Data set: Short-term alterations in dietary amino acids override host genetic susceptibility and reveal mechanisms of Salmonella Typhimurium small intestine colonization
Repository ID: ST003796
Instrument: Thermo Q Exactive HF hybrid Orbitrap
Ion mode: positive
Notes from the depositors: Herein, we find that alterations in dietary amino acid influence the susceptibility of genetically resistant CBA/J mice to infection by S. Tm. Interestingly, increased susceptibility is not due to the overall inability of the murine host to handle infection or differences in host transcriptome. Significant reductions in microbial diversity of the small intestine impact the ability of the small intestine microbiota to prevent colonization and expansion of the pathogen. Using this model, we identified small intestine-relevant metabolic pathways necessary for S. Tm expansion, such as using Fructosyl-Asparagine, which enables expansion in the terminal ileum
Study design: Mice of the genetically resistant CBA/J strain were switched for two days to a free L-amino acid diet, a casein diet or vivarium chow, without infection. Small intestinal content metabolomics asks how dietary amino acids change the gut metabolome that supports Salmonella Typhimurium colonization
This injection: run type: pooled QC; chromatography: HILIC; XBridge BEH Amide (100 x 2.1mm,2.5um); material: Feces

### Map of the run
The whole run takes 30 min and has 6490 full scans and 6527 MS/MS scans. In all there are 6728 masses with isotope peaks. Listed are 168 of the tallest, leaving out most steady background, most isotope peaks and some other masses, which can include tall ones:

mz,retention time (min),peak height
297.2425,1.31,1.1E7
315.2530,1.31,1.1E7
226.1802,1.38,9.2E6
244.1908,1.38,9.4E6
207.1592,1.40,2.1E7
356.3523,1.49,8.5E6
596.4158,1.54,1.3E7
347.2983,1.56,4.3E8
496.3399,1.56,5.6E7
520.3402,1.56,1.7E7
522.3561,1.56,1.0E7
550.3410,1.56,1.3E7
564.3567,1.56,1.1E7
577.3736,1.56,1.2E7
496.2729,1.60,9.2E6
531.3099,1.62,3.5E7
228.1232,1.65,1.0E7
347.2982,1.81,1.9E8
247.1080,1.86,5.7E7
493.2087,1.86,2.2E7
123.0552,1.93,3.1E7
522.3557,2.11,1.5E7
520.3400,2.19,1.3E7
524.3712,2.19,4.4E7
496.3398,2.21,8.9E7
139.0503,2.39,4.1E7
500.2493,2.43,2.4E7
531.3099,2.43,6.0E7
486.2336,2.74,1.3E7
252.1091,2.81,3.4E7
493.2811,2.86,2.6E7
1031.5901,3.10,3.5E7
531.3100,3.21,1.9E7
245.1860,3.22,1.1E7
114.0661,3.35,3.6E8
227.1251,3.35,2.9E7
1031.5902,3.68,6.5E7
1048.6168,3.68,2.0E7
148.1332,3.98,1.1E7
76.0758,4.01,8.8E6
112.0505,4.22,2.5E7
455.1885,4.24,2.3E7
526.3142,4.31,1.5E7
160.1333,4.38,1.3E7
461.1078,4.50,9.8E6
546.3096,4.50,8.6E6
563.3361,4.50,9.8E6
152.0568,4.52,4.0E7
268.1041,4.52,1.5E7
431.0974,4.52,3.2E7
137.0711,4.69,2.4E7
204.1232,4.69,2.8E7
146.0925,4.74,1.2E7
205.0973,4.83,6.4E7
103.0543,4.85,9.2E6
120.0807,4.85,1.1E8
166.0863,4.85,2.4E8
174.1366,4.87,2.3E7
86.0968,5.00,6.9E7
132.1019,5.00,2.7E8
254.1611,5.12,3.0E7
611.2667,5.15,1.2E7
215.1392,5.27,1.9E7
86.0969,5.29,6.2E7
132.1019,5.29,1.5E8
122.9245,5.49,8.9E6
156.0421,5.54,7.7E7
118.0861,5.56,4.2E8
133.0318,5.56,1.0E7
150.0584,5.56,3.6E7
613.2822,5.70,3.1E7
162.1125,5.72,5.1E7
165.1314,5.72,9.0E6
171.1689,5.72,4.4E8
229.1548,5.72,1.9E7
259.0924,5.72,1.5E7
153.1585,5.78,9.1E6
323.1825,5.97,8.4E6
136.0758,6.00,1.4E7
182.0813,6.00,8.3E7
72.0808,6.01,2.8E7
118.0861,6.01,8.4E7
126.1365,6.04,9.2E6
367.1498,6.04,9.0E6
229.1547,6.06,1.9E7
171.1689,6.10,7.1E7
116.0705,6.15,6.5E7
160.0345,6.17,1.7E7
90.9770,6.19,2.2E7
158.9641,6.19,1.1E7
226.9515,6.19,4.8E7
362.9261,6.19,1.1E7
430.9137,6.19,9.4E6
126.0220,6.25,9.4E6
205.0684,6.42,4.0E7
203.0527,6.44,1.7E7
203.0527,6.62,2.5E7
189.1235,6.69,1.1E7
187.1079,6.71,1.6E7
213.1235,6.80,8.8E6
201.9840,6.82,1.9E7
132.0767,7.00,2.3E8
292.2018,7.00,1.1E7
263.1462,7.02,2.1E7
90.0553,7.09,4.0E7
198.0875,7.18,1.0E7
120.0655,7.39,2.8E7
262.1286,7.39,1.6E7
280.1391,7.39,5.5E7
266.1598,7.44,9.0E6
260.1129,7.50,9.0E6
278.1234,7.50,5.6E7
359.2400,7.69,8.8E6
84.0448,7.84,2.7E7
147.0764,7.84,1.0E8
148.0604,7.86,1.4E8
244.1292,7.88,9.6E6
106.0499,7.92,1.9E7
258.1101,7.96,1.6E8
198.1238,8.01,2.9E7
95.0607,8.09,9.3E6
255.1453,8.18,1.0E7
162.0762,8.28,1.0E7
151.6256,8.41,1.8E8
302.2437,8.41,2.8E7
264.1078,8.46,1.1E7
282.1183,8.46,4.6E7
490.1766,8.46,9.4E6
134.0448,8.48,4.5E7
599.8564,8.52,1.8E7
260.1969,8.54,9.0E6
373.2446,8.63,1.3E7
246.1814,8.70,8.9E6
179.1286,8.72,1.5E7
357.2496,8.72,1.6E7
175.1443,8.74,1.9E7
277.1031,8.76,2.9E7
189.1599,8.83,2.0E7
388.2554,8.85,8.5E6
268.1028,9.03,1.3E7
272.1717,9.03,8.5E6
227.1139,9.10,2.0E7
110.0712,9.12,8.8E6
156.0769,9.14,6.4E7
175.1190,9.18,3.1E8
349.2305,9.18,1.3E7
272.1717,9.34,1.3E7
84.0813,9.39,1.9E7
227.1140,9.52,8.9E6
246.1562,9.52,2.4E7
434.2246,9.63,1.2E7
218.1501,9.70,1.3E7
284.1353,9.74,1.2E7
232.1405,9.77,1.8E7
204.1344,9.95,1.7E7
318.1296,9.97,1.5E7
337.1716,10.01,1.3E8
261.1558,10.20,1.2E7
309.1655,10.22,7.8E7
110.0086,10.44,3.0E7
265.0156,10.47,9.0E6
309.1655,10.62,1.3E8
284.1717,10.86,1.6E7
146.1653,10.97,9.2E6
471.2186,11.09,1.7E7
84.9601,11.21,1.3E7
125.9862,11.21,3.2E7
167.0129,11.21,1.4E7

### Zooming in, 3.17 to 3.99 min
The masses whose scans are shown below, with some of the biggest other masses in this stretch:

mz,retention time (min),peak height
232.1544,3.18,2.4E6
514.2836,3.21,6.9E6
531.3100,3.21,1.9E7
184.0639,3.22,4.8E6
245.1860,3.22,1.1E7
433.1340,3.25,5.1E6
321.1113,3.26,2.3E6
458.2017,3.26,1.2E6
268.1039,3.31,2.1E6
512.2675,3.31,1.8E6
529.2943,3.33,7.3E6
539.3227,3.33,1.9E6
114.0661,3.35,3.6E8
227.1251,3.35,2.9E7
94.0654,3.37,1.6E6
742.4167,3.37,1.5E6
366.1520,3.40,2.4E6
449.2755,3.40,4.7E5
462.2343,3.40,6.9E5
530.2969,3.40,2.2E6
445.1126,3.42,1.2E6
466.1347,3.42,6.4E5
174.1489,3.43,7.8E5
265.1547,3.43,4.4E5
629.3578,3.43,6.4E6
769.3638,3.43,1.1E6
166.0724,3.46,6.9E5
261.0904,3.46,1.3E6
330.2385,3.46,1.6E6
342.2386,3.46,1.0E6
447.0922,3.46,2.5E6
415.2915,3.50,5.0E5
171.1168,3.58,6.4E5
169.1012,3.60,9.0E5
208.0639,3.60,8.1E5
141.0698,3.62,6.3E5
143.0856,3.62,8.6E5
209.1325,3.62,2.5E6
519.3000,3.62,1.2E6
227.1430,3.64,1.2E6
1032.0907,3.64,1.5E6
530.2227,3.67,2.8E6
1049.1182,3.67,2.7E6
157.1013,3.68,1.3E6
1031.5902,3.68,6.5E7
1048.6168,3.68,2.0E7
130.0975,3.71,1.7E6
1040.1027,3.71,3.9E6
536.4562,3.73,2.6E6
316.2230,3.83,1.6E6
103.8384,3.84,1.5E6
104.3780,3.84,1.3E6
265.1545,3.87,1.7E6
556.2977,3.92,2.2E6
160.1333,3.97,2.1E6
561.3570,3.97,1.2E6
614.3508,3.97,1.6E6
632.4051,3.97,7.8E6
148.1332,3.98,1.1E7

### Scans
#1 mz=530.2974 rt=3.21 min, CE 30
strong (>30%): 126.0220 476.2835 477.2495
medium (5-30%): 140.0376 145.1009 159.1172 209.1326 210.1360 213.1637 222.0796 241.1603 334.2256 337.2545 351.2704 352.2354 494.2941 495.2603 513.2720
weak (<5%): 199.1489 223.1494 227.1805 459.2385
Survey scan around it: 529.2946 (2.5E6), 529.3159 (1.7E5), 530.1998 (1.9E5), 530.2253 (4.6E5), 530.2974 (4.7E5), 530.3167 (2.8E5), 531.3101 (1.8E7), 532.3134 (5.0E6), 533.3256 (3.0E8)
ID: The ion is C26H45N2O7S+. The selected precursor is its M+1 isotope peak. The spectrum may be mixed.

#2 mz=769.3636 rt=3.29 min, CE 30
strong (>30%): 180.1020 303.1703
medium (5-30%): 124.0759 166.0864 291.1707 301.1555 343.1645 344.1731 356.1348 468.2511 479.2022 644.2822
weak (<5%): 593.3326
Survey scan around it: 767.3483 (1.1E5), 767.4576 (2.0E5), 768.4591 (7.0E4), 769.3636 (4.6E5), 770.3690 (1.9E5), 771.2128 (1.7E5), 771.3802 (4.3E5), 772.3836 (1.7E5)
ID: Tentative composition C39H53N4O12+. Likely class: Tetrapyrroles and derivatives.
Peak assignments: 644.2822: C32H42N3O11+; 479.2022: C23H31N2O9+; 356.1348: C16H22NO8+; 344.1731: C19H24N2O4+•; 343.1645: C19H23N2O4+; 303.1703: C17H23N2O3+; 301.1555: C17H21N2O3+; 291.1707: C16H23N2O3+; 180.1020: C10H14NO2+; 166.0864: C9H12NO2+; 124.0759: C7H10NO+

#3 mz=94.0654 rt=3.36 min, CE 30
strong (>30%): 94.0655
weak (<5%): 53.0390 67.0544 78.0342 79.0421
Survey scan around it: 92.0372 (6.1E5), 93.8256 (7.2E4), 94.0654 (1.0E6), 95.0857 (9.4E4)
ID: The ion is C6H8N+. Likely class: Pyridines and derivatives.
Peak assignments: 94.0655: C6H8N+ precursor; 79.0421: C5H5N+•; 78.0342: C5H4N+; 67.0544: C5H7+; 53.0390: C4H5+

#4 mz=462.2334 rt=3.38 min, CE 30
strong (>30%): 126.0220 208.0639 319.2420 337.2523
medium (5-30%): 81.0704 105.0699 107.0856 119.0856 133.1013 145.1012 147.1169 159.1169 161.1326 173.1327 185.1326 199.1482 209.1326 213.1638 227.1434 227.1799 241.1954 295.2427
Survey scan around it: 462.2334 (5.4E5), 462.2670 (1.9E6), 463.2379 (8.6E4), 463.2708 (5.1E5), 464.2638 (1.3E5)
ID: Tentative composition C21H36NO10+. This spectrum alone may not be enough to confirm it. The spectrum may be mixed.

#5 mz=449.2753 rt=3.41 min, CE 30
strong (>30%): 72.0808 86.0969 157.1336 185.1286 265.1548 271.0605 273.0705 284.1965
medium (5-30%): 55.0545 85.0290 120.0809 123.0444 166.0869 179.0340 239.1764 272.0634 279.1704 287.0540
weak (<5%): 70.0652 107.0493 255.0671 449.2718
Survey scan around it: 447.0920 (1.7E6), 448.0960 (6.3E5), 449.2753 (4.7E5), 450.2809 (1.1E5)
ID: C23H37N4O5+; most likely C23H36N4O5 as [M+H]+. No structure assigned. Likely class: Polypeptides.
Peak assignments: 449.2718: C23H37N4O5+ precursor; 284.1965: C14H26N3O3+; 279.1704: C15H23N2O3+; 265.1548: C14H21N2O3+; 239.1764: C13H23N2O2+; 185.1286: C9H17N2O2+; 179.0340: C9H7O4+; 166.0869: C9H12NO2+; 157.1336: C8H17N2O+; 123.0444: C7H7O2+; 120.0809: C8H10N+; 107.0493: C7H7O+; 86.0969: C5H12N+; 85.0290: C4H5O2+; 72.0808: C4H10N+; 70.0652: C4H8N+; 55.0545: C4H7+

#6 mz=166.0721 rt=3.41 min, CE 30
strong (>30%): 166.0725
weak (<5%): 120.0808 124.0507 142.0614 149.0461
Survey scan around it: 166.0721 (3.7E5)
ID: C6H8N5O+; most likely C6H7N5O as [M+H]+. No structure assigned.
Candidates for C6H7N5O [M+H]+, with the chance of each: 7-MeG, Cn1cnc2nc(N)nc(O)c21 32%; 9-Methylguanine, Cn1cnc2c(O)nc(N)nc21 9%; 2-amino-6,7-dihydro-3H-pteridin-4-one, Nc1nc2c(c(=O)[nH]1)=NCCN=2 6%; none of these 53%
Peak assignments: 166.0725: C6H8N5O+ precursor; 149.0461: C6H5N4O+; 124.0507: C5H6N3O+

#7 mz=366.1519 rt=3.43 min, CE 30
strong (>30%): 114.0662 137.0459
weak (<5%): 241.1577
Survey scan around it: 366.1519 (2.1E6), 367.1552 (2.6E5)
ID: Small ions: 137.0459 C5H5N4O+, 114.0662 C4H8N3O+. Formula: undetermined. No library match.

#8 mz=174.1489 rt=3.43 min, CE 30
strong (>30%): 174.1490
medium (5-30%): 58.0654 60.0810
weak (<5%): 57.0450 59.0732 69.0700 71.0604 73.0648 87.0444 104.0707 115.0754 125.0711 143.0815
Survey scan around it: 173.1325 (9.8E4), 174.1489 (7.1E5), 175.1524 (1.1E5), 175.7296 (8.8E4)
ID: The ion is C9H20NO2+. Likely class: Carboxylic acids and derivatives.
Peak assignments: 174.1490: C9H20NO2+ precursor; 104.0707: C4H10NO2+; 87.0444: C4H7O2+; 73.0648: C4H9O+; 69.0700: C5H9+; 60.0810: C3H10N+; 58.0654: C3H8N+

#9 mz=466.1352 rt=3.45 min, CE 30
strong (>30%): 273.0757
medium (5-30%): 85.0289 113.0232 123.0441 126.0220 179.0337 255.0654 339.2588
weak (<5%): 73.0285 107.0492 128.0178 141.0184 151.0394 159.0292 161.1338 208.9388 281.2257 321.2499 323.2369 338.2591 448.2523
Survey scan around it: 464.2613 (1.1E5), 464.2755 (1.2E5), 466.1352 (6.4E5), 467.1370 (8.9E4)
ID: C21H24NO11+; most likely C21H20O11 as [M+NH4]+. No structure assigned.
Peak assignments: 273.0757: C15H13O5+; 255.0654: C15H11O4+; 179.0337: C9H7O4+; 159.0292: C6H7O5+; 141.0184: C6H5O4+; 123.0441: C7H7O2+; 113.0232: C5H5O3+; 85.0289: C4H5O2+

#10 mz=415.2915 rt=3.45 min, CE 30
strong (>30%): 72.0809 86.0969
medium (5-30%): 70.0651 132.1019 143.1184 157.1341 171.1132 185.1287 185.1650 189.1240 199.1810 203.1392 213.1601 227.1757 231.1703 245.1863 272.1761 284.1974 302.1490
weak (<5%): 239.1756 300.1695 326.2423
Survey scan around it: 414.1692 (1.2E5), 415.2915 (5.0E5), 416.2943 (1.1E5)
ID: C20H39N4O5+; most likely C20H38N4O5 as [M+H]+. No structure assigned. Likely class: Polypeptides.
Candidates for C20H38N4O5 [M+H]+, with the chance of each: CCC(C)C(NC(=O)C(NC(=O)C(NC(=O)C(C)N)C(C)CC)C(C)C)C(=O)O (in silico) 7%; CCC(C)C(NC(=O)C(C)N)C(=O)NC(C(=O)NC(CC(C)C)C(=O)O)C(C)C (in silico) 3%; none of these 90%
Peak assignments: 284.1974: C14H26N3O3+; 245.1863: C12H25N2O3+; 239.1756: C13H23N2O2+; 231.1703: C11H23N2O3+; 227.1757: C12H23N2O2+; 213.1601: C11H21N2O2+; 203.1392: C9H19N2O3+; 199.1810: C11H23N2O+; 189.1240: C8H17N2O3+; 185.1650: C10H21N2O+; 185.1287: C9H17N2O2+; 171.1132: C8H15N2O2+; 157.1341: C8H17N2O+; 143.1184: C7H15N2O+; 132.1019: C6H14NO2+; 86.0969: C5H12N+; 72.0809: C4H10N+; 70.0651: C4H8N+

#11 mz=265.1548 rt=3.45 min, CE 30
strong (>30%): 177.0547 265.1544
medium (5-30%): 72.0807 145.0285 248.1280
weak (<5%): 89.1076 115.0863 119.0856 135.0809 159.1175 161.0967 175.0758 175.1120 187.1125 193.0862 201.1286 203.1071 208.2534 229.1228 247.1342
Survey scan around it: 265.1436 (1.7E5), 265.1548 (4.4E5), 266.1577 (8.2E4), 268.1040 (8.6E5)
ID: Appears at about the same time as scan 5, which has this ion among its fragments, so it may be a piece broken off in the ion source. Going by this scan only: Formula C14H20N2O3, ion [M+H]+. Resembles Feruloylputrescine (c1(OC)cc(C=CC(=O)NCCCCN)ccc1O) but not peak for peak; possibly an isomer. Belongs to Phenylpropanoids and polyketides / Cinnamic acids and derivatives.
Peak assignments: 265.1544: C14H21N2O3+ precursor; 248.1280: C14H18NO3+; 177.0547: C10H9O3+; 145.0285: C9H5O2+; 115.0863: C5H11N2O+; 89.1076: C4H13N2+; 72.0807: C4H10N+

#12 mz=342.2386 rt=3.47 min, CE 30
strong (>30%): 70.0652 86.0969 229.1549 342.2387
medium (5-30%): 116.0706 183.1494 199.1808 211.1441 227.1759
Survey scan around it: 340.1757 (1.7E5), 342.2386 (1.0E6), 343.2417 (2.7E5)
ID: diprotin A, C17H31N3O4, [M+H]+, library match (level 2). SMILES CCC(C)C(N)C(=O)N1CCCC1C(=O)NC(C(=O)O)C(C)CC No standard was run, so an isomer is possible. Class: Carboxylic acids and derivatives.
Peak assignments: 342.2387: C17H32N3O4+ precursor; 229.1549: C11H21N2O3+; 211.1441: C11H19N2O2+; 183.1494: C10H19N2O+; 116.0706: C5H10NO2+; 86.0969: C5H12N+; 70.0652: C4H8N+

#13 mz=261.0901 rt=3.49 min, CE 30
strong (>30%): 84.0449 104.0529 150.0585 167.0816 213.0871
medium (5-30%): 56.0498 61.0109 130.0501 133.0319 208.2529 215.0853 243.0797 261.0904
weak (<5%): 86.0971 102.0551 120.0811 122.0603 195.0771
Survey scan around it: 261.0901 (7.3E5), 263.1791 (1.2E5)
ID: [M+H]+ of PyroGlu-Met (C10H16N2O4S); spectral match. CSCCC(NC(=O)C1CCC(=O)N1)C(=O)O. Belongs to Organic acids and derivatives / Carboxylic acids and derivatives.
Peak assignments: 261.0904: C10H17N2O4S+ precursor; 243.0797: C10H15N2O3S+; 215.0853: C9H15N2O2S+; 213.0871: C9H13N2O4+; 195.0771: C9H11N2O3+; 167.0816: C8H11N2O2+; 150.0585: C5H12NO2S+ (piece *NC(CCSC)C(=O)O); 133.0319: C5H9O2S+ (piece *C(CCSC)C(=O)O); 130.0501: C5H8NO3+; 122.0603: C7H8NO+; 120.0811: C8H10N+; 104.0529: C4H10NS+; 102.0551: C4H8NO2+; 86.0971: C5H12N+; 84.0449: C4H6NO+ (piece *C1CCC(=O)N1)

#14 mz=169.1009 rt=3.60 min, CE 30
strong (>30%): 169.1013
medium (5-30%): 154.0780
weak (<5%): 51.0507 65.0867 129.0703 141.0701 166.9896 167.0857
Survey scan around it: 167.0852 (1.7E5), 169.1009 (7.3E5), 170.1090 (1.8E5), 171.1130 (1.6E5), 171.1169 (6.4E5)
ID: The ion is C13H13+.
Peak assignments: 169.1013: C13H13+ precursor; 154.0780: C12H10+•; 141.0701: C11H9+; 129.0703: C10H9+

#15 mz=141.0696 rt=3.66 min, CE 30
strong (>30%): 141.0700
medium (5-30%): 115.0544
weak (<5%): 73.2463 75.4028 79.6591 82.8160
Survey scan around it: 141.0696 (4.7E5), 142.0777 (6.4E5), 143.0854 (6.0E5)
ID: Comes out with scan 14, whose fragments include this mass, so it may be a piece broken off in the ion source. Going by this scan only: Tentative composition C11H9+. This scan alone may not settle the call.

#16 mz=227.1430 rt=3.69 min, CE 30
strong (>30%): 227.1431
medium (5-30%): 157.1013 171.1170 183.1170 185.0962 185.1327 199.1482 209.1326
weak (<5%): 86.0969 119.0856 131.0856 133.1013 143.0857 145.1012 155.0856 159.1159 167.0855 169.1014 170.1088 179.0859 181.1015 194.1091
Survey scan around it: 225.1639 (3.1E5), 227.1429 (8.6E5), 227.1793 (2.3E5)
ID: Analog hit: Dehydrocostus lactone | C=C1C(=O)OC2C1CCC(=C)C1CCC(=C)C12 | [M+H-H2O]+ | delta +14.0157 | +CH2. That gives C16H19O+. Reads as one more CH2 (methylated form or homolog). The scaffold is a hypothesis.
Peak assignments: 227.1431: C16H19O+ precursor; 209.1326: C16H17+; 199.1482: C15H19+; 194.1091: C15H14+•; 185.1327: C14H17+; 185.0962: C13H13O+; 183.1170: C14H15+; 181.1015: C14H13+; 179.0859: C14H11+; 171.1170: C13H15+; 169.1014: C13H13+; 167.0855: C13H11+; 157.1013: C12H13+; 155.0856: C12H11+; 145.1012: C11H13+; 143.0857: C11H11+; 133.1013: C10H13+; 131.0856: C10H11+; 119.0856: C9H11+

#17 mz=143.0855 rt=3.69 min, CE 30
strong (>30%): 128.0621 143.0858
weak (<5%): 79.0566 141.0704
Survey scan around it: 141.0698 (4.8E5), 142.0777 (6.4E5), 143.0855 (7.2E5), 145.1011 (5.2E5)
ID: Appears at about the same time as scan 16, whose fragments include this mass, so it may be a piece broken off in the ion source. From this scan alone: The ion is C11H11+.
Peak assignments: 143.0858: C11H11+ precursor; 128.0621: C10H8+•

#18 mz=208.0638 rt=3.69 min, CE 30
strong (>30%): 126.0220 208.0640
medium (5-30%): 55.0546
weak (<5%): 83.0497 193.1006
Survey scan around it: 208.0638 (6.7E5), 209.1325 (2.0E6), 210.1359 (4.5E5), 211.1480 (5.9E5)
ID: The ion is C7H14NO4S+.
Candidates, with the chance of each: C=CCCC(=O)NCCS(=O)(=O)O as [M+H]+ (in silico) 8%; 2-(4-hydroxypentanoylamino)ethanesulfonic acid, CC(O)CCC(=O)NCCS(=O)(=O)O as [M+H-H2O]+ 4%; none of these 88%
Peak assignments: 208.0640: C7H14NO4S+ precursor; 126.0220: C2H8NO3S+; 55.0546: C4H7+

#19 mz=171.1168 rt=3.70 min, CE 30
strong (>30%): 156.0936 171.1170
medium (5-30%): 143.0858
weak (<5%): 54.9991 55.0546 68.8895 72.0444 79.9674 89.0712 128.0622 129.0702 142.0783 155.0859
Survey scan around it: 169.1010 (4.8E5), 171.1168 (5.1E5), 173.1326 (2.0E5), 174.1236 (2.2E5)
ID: Appears at about the same time as scan 16, which has this ion among its fragments, so it may be a piece formed before the scan. Without that clue: The ion is C13H15+.
Peak assignments: 171.1170: C13H15+ precursor; 156.0936: C12H12+•; 155.0859: C12H11+; 143.0858: C11H11+; 129.0702: C10H9+

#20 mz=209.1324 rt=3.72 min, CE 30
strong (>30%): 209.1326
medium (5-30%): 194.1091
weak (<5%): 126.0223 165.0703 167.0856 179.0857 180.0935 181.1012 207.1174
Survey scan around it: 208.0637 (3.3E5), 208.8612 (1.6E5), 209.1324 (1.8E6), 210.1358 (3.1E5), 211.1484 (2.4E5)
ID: The ion is C16H17+.
Peak assignments: 209.1326: C16H17+ precursor; 194.1091: C15H14+•; 181.1012: C14H13+; 180.0935: C14H12+•; 179.0857: C14H11+; 167.0856: C13H11+; 165.0703: C13H9+

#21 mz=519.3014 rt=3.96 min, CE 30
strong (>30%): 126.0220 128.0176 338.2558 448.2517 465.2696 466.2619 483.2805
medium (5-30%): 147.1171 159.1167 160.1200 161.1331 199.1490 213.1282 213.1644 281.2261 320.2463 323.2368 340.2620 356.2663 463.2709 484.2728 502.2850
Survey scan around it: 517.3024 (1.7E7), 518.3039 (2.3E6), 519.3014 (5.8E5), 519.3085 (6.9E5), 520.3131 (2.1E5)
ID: Neutral losses: 2 H2O to 483.2805, 3 H2O to 465.2696. Small ions: 161.1331 C12H17+, 159.1167 C12H15+, 147.1171 C11H15+. Formula: undetermined. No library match. The spectrum may be mixed.

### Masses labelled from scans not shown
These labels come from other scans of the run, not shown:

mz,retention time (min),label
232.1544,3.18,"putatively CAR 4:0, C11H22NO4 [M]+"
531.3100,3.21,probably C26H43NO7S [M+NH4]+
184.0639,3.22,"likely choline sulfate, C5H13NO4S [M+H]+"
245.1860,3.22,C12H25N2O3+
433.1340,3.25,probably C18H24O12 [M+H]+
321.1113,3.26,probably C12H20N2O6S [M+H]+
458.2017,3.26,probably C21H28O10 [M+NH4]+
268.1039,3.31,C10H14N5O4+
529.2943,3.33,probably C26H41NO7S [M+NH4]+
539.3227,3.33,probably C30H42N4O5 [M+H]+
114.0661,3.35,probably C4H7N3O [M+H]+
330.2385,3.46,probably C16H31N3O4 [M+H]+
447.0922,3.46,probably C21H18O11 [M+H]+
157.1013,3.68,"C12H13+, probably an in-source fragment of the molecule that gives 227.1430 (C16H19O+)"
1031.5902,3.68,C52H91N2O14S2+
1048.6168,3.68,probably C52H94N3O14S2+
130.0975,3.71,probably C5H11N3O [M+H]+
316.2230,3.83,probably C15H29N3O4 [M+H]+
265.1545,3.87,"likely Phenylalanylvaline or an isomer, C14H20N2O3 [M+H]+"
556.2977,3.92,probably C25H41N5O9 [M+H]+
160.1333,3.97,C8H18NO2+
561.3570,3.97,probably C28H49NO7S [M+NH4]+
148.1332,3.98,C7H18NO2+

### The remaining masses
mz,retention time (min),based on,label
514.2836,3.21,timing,probably [M+H]+ of the molecule that gives 531.3100 (C26H43NO7S)
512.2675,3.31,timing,probably [M+H]+ of the molecule that gives 529.2943 (C26H41NO7S)
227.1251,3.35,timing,probably [2M+H]+ of the molecule that gives 114.0661 (C4H7N3O)
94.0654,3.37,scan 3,C6H8N+
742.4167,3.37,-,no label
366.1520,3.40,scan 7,no label
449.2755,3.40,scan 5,probably C23H36N4O5 [M+H]+
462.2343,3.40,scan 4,tentatively C21H36NO10+ (the spectrum may be mixed)
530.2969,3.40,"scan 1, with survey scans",probably an isotope peak of 529.2943
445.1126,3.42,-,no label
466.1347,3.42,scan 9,probably C21H20O11 [M+NH4]+
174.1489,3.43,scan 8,C9H20NO2+
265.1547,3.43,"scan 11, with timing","tentatively Feruloylputrescine or an isomer, C14H20N2O3 [M+H]+, though it may just be an in-source fragment of the molecule that gives 449.2755 (C23H36N4O5)"
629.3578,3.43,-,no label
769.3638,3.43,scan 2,tentatively C39H53N4O12+
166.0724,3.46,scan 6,probably C6H7N5O [M+H]+
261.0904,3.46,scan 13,"putatively PyroGlu-Met, C10H16N2O4S [M+H]+"
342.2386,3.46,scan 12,"putatively diprotin A or an isomer, C17H31N3O4 [M+H]+"
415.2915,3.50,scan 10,probably C20H38N4O5 [M+H]+
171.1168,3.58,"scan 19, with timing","C13H15+, probably an in-source fragment of the molecule that gives 227.1430 (C16H19O+)"
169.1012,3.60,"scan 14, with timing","C13H13+, probably an in-source fragment of the molecule that gives 227.1430 (C16H19O+)"
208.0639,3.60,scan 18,C7H14NO4S+
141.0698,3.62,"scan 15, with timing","C11H9+, probably an in-source fragment of the molecule that gives 169.1012 (C13H13+)"
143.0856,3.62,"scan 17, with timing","C11H11+, probably an in-source fragment of the molecule that gives 171.1168 (C13H15+)"
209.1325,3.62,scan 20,C16H17+
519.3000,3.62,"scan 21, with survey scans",probably an isotope peak of 516.2991
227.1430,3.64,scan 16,C16H19O+
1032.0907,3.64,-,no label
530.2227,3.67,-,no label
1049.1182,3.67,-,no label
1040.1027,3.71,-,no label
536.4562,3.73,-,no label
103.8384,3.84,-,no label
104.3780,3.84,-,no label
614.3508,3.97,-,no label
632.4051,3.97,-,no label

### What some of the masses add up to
- At 3.21 min, 2 masses probably come from one molecule, C26H43NO7S: 531.3100 [M+NH4]+ and 514.2836 [M+H]+.
- At 3.33 min, 2 masses probably come from one molecule, C26H41NO7S: 529.2943 [M+NH4]+ and 512.2675 [M+H]+.
- At 3.35 min, 2 masses probably come from one molecule, C4H7N3O: 114.0661 [M+H]+ and 227.1251 [2M+H]+.